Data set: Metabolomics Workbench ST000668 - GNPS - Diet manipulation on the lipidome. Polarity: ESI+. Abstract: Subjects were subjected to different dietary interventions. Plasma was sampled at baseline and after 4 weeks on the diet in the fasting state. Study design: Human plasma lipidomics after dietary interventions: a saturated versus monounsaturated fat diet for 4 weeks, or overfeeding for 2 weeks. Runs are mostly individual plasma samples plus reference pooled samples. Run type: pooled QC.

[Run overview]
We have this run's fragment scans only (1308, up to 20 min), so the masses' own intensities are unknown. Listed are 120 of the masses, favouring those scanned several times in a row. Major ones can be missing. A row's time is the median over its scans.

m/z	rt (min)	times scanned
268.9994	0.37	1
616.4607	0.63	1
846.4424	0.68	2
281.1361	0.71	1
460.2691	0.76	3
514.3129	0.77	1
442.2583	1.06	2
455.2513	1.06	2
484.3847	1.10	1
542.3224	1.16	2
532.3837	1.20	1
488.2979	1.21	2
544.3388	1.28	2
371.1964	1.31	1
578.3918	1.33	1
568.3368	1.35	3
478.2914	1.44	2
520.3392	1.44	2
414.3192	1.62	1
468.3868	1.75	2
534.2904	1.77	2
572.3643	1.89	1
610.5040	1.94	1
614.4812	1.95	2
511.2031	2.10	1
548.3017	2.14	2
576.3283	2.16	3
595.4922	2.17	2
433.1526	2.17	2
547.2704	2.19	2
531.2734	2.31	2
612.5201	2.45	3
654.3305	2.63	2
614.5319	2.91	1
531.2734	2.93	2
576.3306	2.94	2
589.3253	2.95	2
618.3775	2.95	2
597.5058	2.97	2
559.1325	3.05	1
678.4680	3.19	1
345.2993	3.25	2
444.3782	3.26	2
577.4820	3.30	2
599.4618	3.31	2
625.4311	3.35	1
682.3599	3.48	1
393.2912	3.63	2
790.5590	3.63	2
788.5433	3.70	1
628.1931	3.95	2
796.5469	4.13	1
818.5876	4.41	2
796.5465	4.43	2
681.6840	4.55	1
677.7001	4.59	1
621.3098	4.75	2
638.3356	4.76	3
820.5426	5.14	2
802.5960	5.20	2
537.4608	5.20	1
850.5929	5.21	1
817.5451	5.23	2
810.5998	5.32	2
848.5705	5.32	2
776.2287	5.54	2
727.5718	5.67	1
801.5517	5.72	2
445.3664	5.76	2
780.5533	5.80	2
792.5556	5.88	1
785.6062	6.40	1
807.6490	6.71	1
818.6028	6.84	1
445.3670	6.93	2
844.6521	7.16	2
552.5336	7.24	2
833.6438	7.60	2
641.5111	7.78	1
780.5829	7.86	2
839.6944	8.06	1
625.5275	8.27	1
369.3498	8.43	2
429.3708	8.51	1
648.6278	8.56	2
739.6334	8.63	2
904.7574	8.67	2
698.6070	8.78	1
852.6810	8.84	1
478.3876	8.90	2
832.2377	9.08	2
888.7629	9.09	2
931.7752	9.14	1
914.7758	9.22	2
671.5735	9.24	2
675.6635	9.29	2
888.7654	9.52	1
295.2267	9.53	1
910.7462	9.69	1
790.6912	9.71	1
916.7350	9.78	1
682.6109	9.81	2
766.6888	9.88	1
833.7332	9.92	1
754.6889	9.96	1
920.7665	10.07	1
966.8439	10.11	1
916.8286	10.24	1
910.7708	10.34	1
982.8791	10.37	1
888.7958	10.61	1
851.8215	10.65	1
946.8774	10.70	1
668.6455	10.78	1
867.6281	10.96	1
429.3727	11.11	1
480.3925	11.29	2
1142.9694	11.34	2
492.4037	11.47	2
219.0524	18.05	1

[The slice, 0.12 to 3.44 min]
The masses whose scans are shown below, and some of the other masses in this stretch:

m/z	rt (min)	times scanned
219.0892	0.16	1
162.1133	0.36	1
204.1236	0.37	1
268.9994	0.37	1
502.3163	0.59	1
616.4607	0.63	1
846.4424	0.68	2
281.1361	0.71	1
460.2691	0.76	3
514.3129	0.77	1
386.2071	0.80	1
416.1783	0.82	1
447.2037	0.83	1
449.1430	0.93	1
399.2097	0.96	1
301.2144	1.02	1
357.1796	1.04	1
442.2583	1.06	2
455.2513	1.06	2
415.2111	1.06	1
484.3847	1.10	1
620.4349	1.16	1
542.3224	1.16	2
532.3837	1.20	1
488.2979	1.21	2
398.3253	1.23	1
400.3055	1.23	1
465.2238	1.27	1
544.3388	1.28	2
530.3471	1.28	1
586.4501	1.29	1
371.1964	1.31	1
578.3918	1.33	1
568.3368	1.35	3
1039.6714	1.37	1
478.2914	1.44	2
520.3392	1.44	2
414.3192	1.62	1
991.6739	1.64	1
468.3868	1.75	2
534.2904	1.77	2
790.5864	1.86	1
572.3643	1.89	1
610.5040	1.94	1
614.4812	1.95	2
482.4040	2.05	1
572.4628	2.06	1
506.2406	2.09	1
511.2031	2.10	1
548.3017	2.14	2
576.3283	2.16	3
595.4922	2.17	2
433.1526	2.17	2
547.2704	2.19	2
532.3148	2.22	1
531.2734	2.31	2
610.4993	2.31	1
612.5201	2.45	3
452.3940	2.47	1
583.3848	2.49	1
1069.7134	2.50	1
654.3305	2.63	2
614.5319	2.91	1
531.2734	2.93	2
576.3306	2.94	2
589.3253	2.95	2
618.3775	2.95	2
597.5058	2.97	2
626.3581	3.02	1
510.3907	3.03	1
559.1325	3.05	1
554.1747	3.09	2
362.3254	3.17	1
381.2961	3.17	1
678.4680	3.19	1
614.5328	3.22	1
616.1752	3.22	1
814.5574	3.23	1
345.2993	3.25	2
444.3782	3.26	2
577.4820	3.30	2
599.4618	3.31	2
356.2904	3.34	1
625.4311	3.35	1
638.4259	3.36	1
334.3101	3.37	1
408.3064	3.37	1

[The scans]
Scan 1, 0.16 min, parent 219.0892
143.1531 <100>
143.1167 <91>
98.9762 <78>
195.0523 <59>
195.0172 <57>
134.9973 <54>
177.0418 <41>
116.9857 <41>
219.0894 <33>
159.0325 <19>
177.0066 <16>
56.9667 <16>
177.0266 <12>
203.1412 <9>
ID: Precursor loses C3H6 to 177.0418.

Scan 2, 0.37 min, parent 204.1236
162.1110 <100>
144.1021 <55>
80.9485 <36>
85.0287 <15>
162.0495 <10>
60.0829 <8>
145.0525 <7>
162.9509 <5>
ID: Tentative composition C9H18NO4+. This spectrum alone may not be enough to confirm it.

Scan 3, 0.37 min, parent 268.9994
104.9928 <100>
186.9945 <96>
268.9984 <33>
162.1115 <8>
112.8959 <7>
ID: Likely salt cluster ion: C6H9O6Na4+. Confidence 0.97.

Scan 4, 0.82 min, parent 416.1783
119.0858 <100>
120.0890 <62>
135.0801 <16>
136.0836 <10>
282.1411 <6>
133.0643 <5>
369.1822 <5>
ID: Fragments with one fitting formula: 135.0801 C9H11O+, 119.0858 C9H11+.

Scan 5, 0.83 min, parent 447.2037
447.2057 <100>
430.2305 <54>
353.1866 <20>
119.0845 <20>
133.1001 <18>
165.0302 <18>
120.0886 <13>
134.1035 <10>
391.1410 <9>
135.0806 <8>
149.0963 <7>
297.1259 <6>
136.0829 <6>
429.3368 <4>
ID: Precursor loses C4H8 to 391.1410. Fragments with one fitting formula: 149.0963 C10H13O+, 135.0806 C9H11O+, 133.1001 C10H13+, 119.0845 C9H11+.

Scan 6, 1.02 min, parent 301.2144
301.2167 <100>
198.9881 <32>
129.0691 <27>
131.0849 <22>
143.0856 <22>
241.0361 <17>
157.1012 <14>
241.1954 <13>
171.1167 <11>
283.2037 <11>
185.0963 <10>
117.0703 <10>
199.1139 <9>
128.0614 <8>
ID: The ion is C20H29O2+. Confidence 0.93.
Fragment ions: 301.2167: C20H29O2+ (precursor) | 283.2037: C20H27O+ | 241.1954: C18H25+ | 185.0963: C13H13O+ | 171.1167: C13H15+ | 157.1012: C12H13+ | 143.0856: C11H11+ | 131.0849: C10H11+ | 129.0691: C10H9+ | 128.0614: C10H8+• | 117.0703: C9H9+

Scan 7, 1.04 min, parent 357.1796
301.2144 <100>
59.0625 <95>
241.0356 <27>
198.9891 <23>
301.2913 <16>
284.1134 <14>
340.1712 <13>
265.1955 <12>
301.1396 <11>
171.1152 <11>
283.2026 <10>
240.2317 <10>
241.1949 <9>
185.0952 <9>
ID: No annotation.

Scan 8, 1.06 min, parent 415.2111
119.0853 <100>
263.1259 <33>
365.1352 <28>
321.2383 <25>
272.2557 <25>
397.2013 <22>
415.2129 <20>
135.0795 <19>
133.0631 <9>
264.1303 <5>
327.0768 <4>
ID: Tentative composition C24H31O6+. Confidence 0.56.
Fragment ions: 415.2129: C24H31O6+ (precursor) | 397.2013: C24H29O5+ | 263.1259: C15H19O4+ | 135.0795: C9H11O+ | 119.0853: C9H11+
Candidates, with the chance of each: CCc1ccc(C2OC3COC(c4ccc(CC)cc4)OC3C(C(O)CO)O2)cc1 as [M+H]+, p=14% | Dimethyldibenzylidene sorbitol, Cc1ccc(C2OC3COC(c4ccc(C)c(C)c4)OC3C(C(O)CO)O2)cc1C as [M+H]+, p=10% | Schizandrin, COc1cc2c(c(OC)c1OC)-c1c(cc(OC)c(OC)c1OC)CC(C)(O)C(C)C2 as [M+H-H2O]+, p=5% | not listed, p=71%

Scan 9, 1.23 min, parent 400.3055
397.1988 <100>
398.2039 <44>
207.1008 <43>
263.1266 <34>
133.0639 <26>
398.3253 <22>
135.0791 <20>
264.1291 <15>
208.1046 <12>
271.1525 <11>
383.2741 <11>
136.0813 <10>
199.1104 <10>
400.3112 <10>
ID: No annotation.

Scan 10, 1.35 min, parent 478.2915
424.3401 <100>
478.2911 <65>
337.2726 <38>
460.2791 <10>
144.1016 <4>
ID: Level 3: LPE 18:2 | C23H44NO7P | [M+H]+.
Fragment ions: 478.2911: C23H45NO7P+ (precursor) | 460.2791: C23H43NO6P+ | 337.2726: C21H37O3+ | 144.1016: C7H14NO2+

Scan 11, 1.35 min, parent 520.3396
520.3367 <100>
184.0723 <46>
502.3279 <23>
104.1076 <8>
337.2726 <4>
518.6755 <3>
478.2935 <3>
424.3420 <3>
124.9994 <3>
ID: Level 3: LPC 18:2 | C26H50NO7P | [M+H]+. Double-bond position and branching are not determined.
Fragment ions: 520.3367: C26H51NO7P+ (precursor) | 502.3279: C26H49NO6P+ | 478.2935: C23H45NO7P+ | 424.3420: C25H46NO4+ | 337.2726: C21H37O3+ | 184.0723: C5H15NO4P+ | 124.9994: C2H6O4P+ | 104.1076: C5H14NO+

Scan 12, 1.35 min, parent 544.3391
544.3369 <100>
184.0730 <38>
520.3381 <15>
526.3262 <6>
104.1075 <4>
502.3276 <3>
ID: Lipid: LPC 20:4 (C28H50NO7P, [M+H]+).
Fragment ions: 544.3369: C28H51NO7P+ (precursor) | 526.3262: C28H49NO6P+ | 502.3276: C26H49NO6P+ | 184.0730: C5H15NO4P+ | 104.1075: C5H14NO+

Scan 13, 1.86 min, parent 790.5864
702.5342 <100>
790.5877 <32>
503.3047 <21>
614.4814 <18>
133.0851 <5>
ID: Tentative composition C39H84NO14+. This spectrum alone may not be enough to confirm it.

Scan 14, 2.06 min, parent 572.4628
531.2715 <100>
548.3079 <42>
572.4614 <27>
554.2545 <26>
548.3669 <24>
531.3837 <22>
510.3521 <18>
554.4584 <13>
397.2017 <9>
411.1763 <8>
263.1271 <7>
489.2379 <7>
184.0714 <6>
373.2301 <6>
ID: Tentative composition C29H64NO9+. The selected precursor is its M+2 isotope peak.

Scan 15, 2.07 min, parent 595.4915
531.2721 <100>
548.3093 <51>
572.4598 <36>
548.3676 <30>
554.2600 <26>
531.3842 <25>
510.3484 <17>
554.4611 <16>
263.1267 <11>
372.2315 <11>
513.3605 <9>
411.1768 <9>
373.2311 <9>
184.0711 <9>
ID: Tentative composition C36H67O6+. This ion alone may not settle the call. Much of the strong signal is not assigned to this ion.

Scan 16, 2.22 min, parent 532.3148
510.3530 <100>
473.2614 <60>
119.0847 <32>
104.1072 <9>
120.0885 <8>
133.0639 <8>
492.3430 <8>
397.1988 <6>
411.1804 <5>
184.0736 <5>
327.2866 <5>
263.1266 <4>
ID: Fragments with one fitting formula: 119.0847 C9H11+, 104.1072 C5H14NO+.

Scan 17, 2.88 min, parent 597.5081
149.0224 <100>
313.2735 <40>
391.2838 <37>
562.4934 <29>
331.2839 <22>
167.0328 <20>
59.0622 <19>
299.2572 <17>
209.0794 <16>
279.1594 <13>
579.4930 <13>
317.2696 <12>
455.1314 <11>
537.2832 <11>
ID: Tentative composition C36H69O6+. This ion alone may not settle the call. Confidence 0.53.
Fragment ions: 562.4934: C36H66O4+• | 331.2839: C19H39O4+ | 313.2735: C19H37O3+ | 299.2572: C18H35O3+ | 279.1594: C16H23O4+ | 209.0794: C11H13O4+ | 167.0328: C8H7O4+ | 149.0224: C8H5O3+

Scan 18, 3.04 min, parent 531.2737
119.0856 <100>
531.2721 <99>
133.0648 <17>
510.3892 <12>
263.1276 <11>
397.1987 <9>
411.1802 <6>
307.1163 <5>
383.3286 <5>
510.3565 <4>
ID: Tentative composition C33H39O6+. This ion alone may not settle the call. Confidence 0.81.
Fragment ions: 531.2721: C33H39O6+ (precursor) | 411.1802: C24H27O6+ | 397.1987: C24H29O5+ | 307.1163: C16H19O6+ | 263.1276: C15H19O4+ | 133.0648: C9H9O+ | 119.0856: C9H11+

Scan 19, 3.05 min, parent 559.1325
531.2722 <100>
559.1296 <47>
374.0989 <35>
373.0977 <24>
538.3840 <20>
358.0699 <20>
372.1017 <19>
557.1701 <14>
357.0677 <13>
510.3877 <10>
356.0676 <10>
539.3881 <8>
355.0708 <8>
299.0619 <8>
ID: Likely siloxane background ion. This scan alone may not settle the call. Confidence 0.92.

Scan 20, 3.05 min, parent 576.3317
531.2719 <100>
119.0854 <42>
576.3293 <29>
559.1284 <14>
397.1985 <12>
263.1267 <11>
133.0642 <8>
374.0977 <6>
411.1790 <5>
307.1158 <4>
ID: Fragments with one fitting formula: 119.0854 C9H11+. Formula candidates: C35H46NO6+ 0.26.

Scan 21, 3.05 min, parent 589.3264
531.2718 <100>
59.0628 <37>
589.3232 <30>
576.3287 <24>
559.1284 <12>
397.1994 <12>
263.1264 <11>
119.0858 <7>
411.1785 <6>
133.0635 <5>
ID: Tentative composition C35H45N2O6+. This ion alone may not settle the call. Confidence 0.86.
Fragment ions: 589.3232: C35H45N2O6+ (precursor) | 531.2718: C33H39O6+ | 411.1785: C24H27O6+ | 397.1994: C24H29O5+ | 263.1264: C15H19O4+ | 133.0635: C9H9O+ | 119.0858: C9H11+

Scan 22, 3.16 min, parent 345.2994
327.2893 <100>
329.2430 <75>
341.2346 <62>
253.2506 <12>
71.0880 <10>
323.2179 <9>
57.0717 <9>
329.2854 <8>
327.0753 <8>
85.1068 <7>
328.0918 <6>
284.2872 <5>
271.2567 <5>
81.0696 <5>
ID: A weak lead: MG 17:0, C20H40O4, [M+H]+. Much of the strong signal is not assigned to this ion.

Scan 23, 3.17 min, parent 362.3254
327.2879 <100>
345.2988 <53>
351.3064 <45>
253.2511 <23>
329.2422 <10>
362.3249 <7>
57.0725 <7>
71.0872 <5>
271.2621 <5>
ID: Elutes with scan 22, and together they fit one molecule, C20H40O4, as [M+H]+ there and [M+NH4]+ here. Likely the lipid MG 17:0 (C20H40O4, [M+NH4]+). Confidence 0.81.
Fragment ions: 362.3249: C20H44NO4+ (precursor) | 345.2988: C20H41O4+ | 327.2879: C20H39O3+ | 271.2621: C17H35O2+ | 253.2511: C17H33O+

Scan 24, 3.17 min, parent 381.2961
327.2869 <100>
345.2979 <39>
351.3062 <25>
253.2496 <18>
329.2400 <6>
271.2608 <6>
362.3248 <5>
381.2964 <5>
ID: Not annotated.

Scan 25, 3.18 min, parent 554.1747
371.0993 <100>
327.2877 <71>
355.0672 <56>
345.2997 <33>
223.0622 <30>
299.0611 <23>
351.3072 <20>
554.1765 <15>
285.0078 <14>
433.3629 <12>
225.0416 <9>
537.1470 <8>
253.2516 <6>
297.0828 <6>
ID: Likely siloxane background ion. Confidence 0.61.

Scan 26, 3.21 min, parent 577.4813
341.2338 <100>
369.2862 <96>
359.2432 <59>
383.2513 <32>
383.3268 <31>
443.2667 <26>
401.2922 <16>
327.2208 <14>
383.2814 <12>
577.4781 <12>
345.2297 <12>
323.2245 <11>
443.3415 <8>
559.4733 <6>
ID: Tentative composition C36H65O5+. This scan alone may not settle the call. Much of the strong signal is not assigned to this ion.

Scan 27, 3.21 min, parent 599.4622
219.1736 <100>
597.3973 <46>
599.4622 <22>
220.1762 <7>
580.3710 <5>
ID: Tentative composition C36H64NaO5+. This ion alone may not settle the call. Confidence 0.84.
Fragment ions: 599.4622: C36H64NaO5+ (precursor) | 219.1736: C15H23O+

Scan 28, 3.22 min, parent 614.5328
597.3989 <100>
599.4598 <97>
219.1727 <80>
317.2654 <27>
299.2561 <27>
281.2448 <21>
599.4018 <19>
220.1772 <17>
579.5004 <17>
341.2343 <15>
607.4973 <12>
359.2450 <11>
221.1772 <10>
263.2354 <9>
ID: Tentative composition C36H72NO6+. Much of the strong signal is not assigned to this ion.

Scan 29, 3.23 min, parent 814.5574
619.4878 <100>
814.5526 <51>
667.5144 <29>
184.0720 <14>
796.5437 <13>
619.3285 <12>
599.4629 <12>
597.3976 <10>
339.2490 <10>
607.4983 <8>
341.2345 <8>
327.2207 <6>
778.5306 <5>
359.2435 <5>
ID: Likely formula C44H80NO10P ([M+H]+, ion C44H81NO10P+). Confidence 0.74. Likely class: Glycerophospholipids. This scan alone may not settle the call.
Fragment ions: 814.5526: C44H81NO10P+ (precursor) | 796.5437: C44H79NO9P+ | 359.2435: C19H35O6+ | 184.0720: C5H15NO4P+

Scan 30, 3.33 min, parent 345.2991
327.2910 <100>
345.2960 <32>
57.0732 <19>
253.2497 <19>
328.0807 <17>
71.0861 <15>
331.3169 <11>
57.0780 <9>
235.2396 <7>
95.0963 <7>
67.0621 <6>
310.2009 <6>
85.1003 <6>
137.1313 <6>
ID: Appears at about the same time as scan 23, and the two masses fit one molecule, C20H40O4, as [M+NH4]+ there and [M+H]+ here. So this ion is probably C20H41O4+.

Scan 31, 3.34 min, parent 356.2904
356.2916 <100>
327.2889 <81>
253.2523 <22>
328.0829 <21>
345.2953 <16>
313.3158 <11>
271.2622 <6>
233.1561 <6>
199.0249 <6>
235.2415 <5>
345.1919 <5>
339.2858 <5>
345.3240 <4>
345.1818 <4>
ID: A weak lead: FA 22:3 amide, C22H39NO, [M+Na]+. This ion alone may not settle the call. Confidence 0.56.
Fragment ions: 356.2916: C22H39NNaO+ (precursor) | 253.2523: C17H33O+ | 235.2415: C17H31+

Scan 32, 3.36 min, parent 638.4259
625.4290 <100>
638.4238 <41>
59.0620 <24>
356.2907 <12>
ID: Tentative composition C36H56N5O5+. This ion alone may not settle the call. Much of the strong signal is not assigned to this ion.

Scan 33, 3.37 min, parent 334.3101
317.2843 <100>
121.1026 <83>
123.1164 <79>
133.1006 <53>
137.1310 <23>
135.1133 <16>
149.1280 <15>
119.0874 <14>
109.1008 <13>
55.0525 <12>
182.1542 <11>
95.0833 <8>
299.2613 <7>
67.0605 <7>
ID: Tentative composition C22H40NO+. Confidence 0.73.
Fragment ions: 317.2843: C22H37O+ | 182.1542: C11H20NO+ | 133.1006: C10H13+ | 123.1164: C9H15+ | 109.1008: C8H13+

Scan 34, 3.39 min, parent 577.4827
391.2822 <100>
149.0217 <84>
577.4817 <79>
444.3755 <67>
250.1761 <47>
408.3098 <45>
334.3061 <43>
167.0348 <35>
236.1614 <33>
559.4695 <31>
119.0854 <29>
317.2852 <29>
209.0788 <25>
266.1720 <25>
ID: Tentative composition C36H65O5+. This scan alone may not settle the call.

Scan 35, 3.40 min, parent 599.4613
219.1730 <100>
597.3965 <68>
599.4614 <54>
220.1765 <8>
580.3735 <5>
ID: Tentative composition C36H64NaO5+. This ion alone may not settle the call. Confidence 0.51.
Fragment ions: 599.4614: C36H64NaO5+ (precursor) | 219.1730: C15H23O+

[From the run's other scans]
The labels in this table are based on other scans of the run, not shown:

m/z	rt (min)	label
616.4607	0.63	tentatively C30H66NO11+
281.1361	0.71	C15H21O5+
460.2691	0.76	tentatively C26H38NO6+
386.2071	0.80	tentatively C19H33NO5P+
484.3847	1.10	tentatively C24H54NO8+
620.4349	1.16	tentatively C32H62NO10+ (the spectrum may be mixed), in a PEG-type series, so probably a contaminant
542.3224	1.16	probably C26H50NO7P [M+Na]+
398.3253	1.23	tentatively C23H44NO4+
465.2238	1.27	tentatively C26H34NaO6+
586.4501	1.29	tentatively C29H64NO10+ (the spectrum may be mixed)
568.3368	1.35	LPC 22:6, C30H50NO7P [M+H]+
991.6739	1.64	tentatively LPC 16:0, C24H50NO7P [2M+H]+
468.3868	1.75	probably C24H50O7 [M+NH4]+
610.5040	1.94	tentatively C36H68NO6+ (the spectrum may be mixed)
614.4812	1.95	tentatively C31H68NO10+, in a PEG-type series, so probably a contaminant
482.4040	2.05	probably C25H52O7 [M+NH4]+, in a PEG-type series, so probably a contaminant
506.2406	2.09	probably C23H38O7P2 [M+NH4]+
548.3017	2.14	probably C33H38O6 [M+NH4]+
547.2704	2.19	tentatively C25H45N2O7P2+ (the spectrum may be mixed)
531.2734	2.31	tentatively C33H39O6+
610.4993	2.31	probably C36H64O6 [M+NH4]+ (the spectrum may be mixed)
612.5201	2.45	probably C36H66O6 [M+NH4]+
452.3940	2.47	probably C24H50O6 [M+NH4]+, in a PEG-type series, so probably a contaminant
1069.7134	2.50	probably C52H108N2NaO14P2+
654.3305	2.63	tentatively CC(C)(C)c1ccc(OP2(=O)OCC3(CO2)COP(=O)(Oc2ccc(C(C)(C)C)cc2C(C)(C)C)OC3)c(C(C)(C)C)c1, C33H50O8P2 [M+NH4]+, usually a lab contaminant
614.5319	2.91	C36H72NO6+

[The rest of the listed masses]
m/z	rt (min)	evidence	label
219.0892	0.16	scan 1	unknown
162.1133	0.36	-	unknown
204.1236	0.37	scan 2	tentatively C9H18NO4+
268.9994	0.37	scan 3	probably a salt cluster ion
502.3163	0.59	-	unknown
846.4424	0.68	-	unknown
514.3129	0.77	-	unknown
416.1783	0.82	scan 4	unknown
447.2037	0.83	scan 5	unknown
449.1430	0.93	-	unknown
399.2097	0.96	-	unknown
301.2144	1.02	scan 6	C20H29O2+
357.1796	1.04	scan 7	unknown
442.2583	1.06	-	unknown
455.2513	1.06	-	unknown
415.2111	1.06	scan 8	tentatively C24H31O6+
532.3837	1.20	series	likely a PEG-type polymer or detergent, in a series with steps of C2H4O
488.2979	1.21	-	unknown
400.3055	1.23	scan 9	unknown
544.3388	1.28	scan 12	LPC 20:4, C28H50NO7P [M+H]+
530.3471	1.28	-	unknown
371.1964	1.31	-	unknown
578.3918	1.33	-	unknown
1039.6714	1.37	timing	probably [2M+H]+ of the molecule that gives 520.3392 (LPC 18:2)
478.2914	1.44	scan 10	LPE 18:2, C23H44NO7P [M+H]+
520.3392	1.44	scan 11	LPC 18:2, C26H50NO7P [M+H]+
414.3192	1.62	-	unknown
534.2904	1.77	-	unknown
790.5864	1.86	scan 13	tentatively C39H84NO14+
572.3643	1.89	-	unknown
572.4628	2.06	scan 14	perhaps an isotope peak of C29H64NO9+
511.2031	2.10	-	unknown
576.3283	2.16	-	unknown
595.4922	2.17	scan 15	tentatively C36H67O6+ (the spectrum may be mixed)
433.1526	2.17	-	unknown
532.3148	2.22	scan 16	unknown
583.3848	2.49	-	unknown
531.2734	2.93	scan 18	tentatively C33H39O6+
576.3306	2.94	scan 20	unknown
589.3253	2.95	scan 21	tentatively C35H45N2O6+
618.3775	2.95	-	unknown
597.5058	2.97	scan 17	tentatively C36H69O6+
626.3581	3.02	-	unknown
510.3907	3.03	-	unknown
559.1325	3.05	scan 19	probably a siloxane background ion
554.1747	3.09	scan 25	probably a siloxane background ion
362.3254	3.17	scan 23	likely MG 17:0, C20H40O4 [M+NH4]+
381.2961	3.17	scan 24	unknown
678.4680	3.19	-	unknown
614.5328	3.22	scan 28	tentatively C36H72NO6+ (the spectrum may be mixed)
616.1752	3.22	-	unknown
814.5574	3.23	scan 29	probably C44H80NO10P [M+H]+
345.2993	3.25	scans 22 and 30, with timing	probably [M+H]+ of the molecule that gives 362.3254 (likely MG 17:0)
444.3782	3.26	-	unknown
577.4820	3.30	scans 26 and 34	tentatively C36H65O5+ (the spectrum may be mixed)
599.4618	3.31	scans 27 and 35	tentatively C36H64NaO5+
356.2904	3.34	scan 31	tentatively FA 22:3 amide, C22H39NO [M+Na]+, usually a lab contaminant
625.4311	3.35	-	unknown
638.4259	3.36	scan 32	tentatively C36H56N5O5+ (the spectrum may be mixed)
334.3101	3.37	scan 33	tentatively C22H40NO+
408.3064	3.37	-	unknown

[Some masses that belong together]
- At 1.44 min, 2 masses probably come from one molecule, LPC 18:2 (C26H50NO7P): 520.3392 [M+H]+ and 1039.6714 [2M+H]+.
- At 3.17 min, 2 masses probably come from one molecule, likely MG 17:0 (C20H40O4): 362.3254 [M+NH4]+ and 345.2993 [M+H]+.